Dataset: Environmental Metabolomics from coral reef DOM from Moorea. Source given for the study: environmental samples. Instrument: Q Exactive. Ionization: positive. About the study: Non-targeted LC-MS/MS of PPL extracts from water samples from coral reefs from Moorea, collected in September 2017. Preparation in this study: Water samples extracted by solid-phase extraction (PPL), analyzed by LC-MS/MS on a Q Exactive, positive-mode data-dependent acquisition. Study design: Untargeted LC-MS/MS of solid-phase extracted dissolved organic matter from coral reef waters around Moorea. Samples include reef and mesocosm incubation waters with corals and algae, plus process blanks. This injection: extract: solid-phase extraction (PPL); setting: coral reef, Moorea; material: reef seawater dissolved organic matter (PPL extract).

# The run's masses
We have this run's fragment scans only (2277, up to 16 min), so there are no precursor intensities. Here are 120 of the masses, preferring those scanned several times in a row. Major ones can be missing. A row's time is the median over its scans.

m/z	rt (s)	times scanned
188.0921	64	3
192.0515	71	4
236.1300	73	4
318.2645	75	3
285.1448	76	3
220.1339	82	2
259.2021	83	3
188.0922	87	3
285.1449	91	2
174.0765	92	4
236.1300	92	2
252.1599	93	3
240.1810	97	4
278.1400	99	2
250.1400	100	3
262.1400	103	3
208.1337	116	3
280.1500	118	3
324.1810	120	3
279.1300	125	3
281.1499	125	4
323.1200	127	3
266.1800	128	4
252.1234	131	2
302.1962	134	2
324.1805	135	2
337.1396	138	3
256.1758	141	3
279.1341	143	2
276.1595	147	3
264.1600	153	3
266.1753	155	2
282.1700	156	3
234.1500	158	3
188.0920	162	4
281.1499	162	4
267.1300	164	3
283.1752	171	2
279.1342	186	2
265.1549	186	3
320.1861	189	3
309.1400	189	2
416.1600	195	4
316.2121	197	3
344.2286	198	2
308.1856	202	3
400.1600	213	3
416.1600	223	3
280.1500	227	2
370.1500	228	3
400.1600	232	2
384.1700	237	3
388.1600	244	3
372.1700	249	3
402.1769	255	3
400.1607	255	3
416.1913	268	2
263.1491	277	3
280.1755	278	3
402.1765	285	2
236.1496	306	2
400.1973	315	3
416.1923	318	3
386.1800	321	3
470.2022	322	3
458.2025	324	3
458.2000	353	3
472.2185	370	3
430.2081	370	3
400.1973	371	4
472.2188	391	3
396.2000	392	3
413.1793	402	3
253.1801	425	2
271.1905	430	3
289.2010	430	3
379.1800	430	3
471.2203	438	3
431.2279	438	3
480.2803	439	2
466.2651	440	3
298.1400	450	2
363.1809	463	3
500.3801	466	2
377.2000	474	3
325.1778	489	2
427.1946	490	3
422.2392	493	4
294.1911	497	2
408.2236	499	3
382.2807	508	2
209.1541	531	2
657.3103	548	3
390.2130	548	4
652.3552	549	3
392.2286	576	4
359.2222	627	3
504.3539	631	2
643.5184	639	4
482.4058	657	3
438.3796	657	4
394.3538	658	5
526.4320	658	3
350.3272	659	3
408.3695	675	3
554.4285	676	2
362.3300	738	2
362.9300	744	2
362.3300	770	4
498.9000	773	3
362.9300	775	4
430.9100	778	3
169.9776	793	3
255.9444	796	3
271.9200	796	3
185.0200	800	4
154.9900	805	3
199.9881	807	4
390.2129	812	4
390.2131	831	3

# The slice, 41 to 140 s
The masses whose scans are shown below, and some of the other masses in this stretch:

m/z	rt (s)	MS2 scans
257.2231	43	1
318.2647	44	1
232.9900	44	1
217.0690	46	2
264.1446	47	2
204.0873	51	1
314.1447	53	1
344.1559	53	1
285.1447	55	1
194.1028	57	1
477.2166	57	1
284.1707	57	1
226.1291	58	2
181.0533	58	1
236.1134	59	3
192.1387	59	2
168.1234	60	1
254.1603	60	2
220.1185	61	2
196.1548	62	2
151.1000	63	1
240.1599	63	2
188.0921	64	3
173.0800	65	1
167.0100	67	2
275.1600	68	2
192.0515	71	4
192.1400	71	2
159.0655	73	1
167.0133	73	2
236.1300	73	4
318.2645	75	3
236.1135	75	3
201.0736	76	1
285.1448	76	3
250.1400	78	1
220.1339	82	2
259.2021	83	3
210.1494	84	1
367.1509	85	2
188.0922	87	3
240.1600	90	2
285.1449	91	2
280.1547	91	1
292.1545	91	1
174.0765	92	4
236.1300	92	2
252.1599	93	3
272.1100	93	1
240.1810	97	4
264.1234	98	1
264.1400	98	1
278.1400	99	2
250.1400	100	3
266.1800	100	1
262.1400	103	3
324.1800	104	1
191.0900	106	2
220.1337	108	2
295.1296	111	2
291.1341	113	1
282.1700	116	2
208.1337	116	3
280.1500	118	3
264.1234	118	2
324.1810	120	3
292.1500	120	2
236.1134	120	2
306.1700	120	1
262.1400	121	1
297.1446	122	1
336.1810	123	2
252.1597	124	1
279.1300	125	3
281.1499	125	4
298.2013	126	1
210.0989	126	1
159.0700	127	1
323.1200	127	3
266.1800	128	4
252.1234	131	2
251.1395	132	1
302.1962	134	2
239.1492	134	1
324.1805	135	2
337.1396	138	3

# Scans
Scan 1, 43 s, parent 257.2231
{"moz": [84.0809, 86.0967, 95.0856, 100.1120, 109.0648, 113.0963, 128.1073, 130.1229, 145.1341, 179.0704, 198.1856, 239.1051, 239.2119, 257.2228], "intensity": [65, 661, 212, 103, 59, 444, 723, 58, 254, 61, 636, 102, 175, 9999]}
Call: Likely formula C14H28N2O2 ([M+H]+, ion C14H29N2O2+).

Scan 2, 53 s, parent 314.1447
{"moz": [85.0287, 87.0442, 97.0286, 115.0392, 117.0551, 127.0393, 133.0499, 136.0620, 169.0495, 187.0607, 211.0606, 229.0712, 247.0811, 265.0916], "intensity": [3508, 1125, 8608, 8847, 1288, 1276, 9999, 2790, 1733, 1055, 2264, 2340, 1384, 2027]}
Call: Likely formula C11H20O9 ([M+NH4]+, ion C11H24NO9+). Class: Organooxygen compounds.

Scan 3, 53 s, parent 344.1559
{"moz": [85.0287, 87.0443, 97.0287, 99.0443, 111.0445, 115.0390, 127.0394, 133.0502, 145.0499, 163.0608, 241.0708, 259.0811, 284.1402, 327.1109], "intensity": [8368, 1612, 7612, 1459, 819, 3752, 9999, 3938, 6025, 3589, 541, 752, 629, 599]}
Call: Likely formula C12H22O10 ([M+NH4]+, ion C12H26NO10+). Class: Organooxygen compounds.

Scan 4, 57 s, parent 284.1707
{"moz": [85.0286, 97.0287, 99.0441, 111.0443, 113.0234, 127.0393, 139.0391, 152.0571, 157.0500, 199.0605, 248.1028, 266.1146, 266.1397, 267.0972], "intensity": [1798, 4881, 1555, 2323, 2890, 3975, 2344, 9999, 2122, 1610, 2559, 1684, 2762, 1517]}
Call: Not annotated.

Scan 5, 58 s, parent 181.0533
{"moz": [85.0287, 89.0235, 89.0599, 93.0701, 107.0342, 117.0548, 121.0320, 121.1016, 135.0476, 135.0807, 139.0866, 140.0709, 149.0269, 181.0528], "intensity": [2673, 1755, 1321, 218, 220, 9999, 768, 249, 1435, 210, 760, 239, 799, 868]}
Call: Likely formula C6H12O4S ([M+H]+, ion C6H13O4S+).

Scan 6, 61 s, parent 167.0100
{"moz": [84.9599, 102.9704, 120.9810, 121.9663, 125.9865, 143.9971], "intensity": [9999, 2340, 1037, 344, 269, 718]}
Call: Reads as calcium adduct ion (CaC3H8N2O2Na+).

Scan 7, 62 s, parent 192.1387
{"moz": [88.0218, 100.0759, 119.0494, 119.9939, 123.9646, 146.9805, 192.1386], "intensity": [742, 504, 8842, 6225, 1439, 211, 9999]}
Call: The ion is C12H18NO+. Class: Benzene and substituted derivatives. A better scan would help confirm this.

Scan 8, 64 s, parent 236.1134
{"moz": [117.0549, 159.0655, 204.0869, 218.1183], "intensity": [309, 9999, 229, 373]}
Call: [M+NH4]+ of C9H14O6, probably triacetin, CC(=O)OCC(COC(C)=O)OC(C)=O.
Candidates for C9H14O6 [M+NH4]+, with the chance of each:
  triacetin, CC(=O)OCC(COC(C)=O)OC(C)=O: 0.81
  1,1-diacetyloxypropan-2-yl acetate, CC(=O)OC(C)C(OC(C)=O)OC(C)=O: 0.04
  other: 0.15

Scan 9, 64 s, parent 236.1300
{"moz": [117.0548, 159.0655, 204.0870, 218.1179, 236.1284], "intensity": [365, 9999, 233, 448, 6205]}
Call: Tentative composition C13H18NO3+. Much of the strong signal is not assigned to this ion.

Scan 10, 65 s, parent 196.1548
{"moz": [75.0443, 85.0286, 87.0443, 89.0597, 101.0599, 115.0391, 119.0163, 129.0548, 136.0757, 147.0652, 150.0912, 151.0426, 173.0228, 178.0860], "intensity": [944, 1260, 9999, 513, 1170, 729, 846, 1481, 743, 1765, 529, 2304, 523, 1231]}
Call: Likely formula C8H18O4 ([M+NH4]+, ion C8H22NO4+).

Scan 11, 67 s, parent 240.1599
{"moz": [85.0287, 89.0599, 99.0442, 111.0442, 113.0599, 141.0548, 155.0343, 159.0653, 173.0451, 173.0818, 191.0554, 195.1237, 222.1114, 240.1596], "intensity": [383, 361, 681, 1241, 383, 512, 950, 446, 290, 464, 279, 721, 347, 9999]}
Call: Likely formula C13H21NO3 ([M+H]+, ion C13H22NO3+).

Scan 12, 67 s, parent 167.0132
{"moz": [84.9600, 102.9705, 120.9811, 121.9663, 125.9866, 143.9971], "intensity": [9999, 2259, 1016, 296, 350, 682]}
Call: Likely inorganic or metal-containing ion.

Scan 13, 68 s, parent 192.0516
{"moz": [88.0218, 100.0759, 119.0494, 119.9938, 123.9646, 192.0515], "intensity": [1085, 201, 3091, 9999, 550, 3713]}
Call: Likely formula C7H13NOS2 ([M+H]+, ion C7H14NOS2+). A better scan would help confirm this.

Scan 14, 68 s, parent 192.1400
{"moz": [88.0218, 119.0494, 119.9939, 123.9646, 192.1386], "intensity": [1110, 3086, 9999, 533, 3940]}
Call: Tentative composition C12H18NO+. Much of the strong signal is not assigned to this ion.

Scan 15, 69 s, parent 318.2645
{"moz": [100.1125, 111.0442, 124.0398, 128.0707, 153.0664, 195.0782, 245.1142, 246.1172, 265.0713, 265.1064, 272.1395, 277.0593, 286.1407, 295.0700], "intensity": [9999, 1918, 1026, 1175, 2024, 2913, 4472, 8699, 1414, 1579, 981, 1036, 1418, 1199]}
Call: Small ions: 111.0442 C6H7O2+, 100.1125 C6H14N+.

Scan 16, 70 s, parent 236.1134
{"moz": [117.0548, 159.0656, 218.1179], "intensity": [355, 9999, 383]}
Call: [M+NH4]+ of C9H14O6, probably triacetin, CC(=O)OCC(COC(C)=O)OC(C)=O.
Candidates for C9H14O6 [M+NH4]+, with the chance of each:
  triacetin, CC(=O)OCC(COC(C)=O)OC(C)=O: 0.82
  1,1-diacetyloxypropan-2-yl acetate, CC(=O)OC(C)C(OC(C)=O)OC(C)=O: 0.04
  other: 0.14

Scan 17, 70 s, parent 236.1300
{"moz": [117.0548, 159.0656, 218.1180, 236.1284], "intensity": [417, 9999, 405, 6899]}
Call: Tentative composition C13H18NO3+. Much of the strong signal is not assigned to this ion.

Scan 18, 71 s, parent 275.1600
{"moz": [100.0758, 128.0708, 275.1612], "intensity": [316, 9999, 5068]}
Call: Formula candidates: C12H23N2O5+, score 0.78. Top candidate: [M+H]+ of C12H22N2O5. Small ions: 128.0708 C6H10NO2+.

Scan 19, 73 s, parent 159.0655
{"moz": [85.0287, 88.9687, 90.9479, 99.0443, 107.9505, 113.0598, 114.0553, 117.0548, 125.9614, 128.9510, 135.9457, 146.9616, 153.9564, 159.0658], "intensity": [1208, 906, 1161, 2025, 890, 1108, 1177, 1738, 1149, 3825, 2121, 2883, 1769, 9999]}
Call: The ion is C7H11O4+. Possibly formed in the source.

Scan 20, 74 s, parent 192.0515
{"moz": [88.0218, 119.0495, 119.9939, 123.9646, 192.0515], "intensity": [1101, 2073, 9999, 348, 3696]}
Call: Likely formula C7H13NOS2 ([M+H]+, ion C7H14NOS2+). A better scan would help confirm this.

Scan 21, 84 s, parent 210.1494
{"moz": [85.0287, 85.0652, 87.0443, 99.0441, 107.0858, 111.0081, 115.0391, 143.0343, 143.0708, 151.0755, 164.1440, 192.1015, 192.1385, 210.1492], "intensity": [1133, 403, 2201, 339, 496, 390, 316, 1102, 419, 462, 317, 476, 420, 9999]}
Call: The ion is C12H20NO2+.

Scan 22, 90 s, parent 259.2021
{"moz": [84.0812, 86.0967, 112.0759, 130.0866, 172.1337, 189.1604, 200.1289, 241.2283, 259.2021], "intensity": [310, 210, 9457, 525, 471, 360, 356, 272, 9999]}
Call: Tentative composition C13H27N2O3+.

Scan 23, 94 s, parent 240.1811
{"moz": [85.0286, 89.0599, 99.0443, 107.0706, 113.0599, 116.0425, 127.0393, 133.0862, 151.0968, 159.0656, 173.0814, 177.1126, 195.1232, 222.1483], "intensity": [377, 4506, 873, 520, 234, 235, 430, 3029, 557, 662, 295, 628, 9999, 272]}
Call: Likely formula C10H22O5 ([M+NH4]+, ion C10H26NO5+). Class: Organooxygen compounds.
Candidates for C10H22O5 [M+NH4]+, with the chance of each:
  3,6,9,12-Tetraoxatetradecan-1-ol, CCOCCOCCOCCOCCO: 0.43
  other: 0.57

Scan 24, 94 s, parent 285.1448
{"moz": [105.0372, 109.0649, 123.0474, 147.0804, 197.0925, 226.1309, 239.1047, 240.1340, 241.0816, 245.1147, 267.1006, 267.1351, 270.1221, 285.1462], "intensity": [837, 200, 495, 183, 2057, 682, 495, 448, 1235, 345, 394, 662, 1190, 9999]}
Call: Likely formula C13H20N2O5 ([M+H]+, ion C13H21N2O5+). Class: Carboxylic acids and derivatives.
Candidates for C13H20N2O5 [M+H]+, with the chance of each:
  Palythene, CC=CNC1=C(OC)C(=NCC(=O)O)CC(O)(CO)C1: 0.15
  other: 0.85

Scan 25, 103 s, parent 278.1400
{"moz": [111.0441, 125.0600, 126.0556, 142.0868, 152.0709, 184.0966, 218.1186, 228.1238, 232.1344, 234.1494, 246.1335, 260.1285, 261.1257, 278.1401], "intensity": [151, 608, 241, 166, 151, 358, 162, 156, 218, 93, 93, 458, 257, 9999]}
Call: The ion is C15H20NO4+.

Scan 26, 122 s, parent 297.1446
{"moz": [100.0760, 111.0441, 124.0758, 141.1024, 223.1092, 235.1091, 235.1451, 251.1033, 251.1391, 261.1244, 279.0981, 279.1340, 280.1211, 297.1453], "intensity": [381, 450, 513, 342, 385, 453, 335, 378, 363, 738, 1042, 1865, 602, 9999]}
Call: The ion is C14H21N2O5+.

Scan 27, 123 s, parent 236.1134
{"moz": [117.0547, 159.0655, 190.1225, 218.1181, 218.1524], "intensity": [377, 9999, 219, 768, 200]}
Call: [M+NH4]+ of C9H14O6, probably triacetin, CC(=O)OCC(COC(C)=O)OC(C)=O.
Candidates for C9H14O6 [M+NH4]+, with the chance of each:
  triacetin, CC(=O)OCC(COC(C)=O)OC(C)=O: 0.82
  1,1-diacetyloxypropan-2-yl acetate, CC(=O)OC(C)C(OC(C)=O)OC(C)=O: 0.04
  other: 0.14

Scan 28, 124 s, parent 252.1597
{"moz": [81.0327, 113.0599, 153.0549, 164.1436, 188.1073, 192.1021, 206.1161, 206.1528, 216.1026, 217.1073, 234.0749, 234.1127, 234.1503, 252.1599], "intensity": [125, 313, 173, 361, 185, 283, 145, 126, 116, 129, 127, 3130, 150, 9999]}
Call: Tentative composition C14H22NO3+.

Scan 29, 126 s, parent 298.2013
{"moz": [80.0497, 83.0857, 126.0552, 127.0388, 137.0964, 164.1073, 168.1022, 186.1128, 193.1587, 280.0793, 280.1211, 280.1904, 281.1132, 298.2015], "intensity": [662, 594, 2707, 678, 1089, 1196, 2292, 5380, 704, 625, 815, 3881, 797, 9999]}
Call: The ion is C16H28NO4+.

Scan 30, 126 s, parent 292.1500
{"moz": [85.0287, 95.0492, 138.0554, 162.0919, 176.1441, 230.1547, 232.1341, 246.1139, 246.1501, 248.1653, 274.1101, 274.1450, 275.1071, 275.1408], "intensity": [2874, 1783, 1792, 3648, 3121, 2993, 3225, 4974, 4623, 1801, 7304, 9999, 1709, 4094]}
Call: Reads as calcium adduct ion (CaC11H28N2O2S+).

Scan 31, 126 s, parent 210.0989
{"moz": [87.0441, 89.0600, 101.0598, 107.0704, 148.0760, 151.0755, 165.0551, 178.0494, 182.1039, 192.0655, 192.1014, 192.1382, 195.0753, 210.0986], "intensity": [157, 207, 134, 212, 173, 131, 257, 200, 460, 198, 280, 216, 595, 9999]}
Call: Tentative composition C8H12N5O2+.

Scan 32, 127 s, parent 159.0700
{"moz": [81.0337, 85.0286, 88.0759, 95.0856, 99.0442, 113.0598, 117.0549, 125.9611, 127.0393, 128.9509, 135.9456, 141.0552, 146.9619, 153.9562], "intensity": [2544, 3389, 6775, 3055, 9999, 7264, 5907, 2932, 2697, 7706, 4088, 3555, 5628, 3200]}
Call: Likely inorganic or metal-containing ion. A better scan would help confirm this.

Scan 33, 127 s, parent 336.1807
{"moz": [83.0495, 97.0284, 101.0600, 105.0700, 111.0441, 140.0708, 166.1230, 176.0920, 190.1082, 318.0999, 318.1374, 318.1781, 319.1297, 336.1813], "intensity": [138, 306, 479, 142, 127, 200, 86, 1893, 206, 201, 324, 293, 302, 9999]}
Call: Tentative composition C18H26NO5+. A better scan would help confirm this.

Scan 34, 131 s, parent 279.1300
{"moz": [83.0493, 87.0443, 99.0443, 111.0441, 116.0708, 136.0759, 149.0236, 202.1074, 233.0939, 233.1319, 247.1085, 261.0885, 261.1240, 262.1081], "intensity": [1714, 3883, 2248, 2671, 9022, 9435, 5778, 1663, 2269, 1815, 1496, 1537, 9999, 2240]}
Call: Small ions: 136.0759 C8H10NO+, 116.0708 C5H10NO2+, 111.0441 C6H7O2+, 99.0443 C5H7O2+, 87.0443 C4H7O2+. Possible markers: 136.0759 (tyrosine immonium).

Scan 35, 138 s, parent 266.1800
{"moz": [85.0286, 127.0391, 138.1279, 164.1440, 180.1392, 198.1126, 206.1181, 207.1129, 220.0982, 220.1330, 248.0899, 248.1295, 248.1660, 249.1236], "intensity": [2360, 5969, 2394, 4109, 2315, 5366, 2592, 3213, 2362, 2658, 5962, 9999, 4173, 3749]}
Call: No annotation.

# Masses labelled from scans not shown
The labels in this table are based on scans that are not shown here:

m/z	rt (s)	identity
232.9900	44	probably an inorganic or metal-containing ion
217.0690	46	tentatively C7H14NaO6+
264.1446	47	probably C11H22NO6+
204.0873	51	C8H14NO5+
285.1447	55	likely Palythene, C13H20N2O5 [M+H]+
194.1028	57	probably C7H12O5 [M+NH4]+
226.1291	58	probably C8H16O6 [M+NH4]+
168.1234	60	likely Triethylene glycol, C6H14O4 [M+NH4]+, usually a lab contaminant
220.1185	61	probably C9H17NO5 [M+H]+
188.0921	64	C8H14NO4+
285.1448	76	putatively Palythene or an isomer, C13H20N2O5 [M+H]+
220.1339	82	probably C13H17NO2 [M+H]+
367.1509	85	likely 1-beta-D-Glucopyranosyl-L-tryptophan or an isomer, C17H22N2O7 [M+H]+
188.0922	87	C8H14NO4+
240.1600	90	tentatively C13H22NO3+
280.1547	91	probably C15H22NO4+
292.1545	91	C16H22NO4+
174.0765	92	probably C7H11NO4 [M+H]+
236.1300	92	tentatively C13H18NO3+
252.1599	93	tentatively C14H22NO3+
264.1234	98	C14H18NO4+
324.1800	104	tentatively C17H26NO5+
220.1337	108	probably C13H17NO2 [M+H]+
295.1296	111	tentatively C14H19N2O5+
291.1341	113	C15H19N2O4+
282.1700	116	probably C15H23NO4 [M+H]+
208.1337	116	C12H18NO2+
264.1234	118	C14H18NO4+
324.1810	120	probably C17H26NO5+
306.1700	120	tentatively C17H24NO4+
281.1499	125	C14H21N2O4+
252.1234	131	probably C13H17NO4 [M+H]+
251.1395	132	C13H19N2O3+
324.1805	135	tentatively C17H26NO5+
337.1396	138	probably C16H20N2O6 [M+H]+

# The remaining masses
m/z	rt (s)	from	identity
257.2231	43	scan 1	probably C14H28N2O2 [M+H]+
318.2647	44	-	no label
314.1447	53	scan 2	probably C11H20O9 [M+NH4]+
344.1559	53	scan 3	probably C12H22O10 [M+NH4]+
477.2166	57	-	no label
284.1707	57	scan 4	no label
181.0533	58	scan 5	probably C6H12O4S [M+H]+
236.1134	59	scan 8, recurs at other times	likely triacetin, C9H14O6 [M+NH4]+ (perhaps background, or a peak's tail)
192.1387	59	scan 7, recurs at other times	probably C12H18NO+ (perhaps background, or a peak's tail)
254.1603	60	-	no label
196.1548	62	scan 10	probably C8H18O4 [M+NH4]+
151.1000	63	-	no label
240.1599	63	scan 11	probably C13H21NO3 [M+H]+
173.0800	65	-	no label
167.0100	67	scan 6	probably a calcium adduct ion
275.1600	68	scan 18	no label
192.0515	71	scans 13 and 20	probably C7H13NOS2 [M+H]+
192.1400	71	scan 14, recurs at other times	tentatively C12H18NO+ (the spectrum may be mixed) (perhaps background, or a peak's tail)
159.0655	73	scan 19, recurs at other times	probably C7H11O4+ (perhaps background, or a peak's tail)
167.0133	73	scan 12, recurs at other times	probably an inorganic or metal-containing ion (perhaps background, or a peak's tail)
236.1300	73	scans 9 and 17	tentatively C13H18NO3+ (the spectrum may be mixed)
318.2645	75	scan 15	no label
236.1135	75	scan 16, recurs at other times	likely triacetin, C9H14O6 [M+NH4]+ (perhaps background, or a peak's tail)
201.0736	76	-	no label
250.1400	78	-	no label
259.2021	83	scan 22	tentatively C13H27N2O3+
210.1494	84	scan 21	C12H20NO2+
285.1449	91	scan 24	probably C13H20N2O5 [M+H]+
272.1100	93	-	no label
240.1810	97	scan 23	probably C10H22O5 [M+NH4]+
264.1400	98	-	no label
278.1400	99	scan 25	C15H20NO4+
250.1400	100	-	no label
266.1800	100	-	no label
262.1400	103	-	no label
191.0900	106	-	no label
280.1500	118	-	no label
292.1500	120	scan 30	probably a calcium adduct ion
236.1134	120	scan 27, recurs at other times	likely triacetin, C9H14O6 [M+NH4]+ (perhaps background, or a peak's tail)
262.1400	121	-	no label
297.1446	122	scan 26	C14H21N2O5+
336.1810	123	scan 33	tentatively C18H26NO5+
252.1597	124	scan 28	tentatively C14H22NO3+
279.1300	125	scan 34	no label
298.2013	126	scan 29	C16H28NO4+
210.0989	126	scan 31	tentatively C8H12N5O2+
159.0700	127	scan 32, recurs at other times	probably an inorganic or metal-containing ion (perhaps background, or a peak's tail)
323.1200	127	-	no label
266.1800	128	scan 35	no label
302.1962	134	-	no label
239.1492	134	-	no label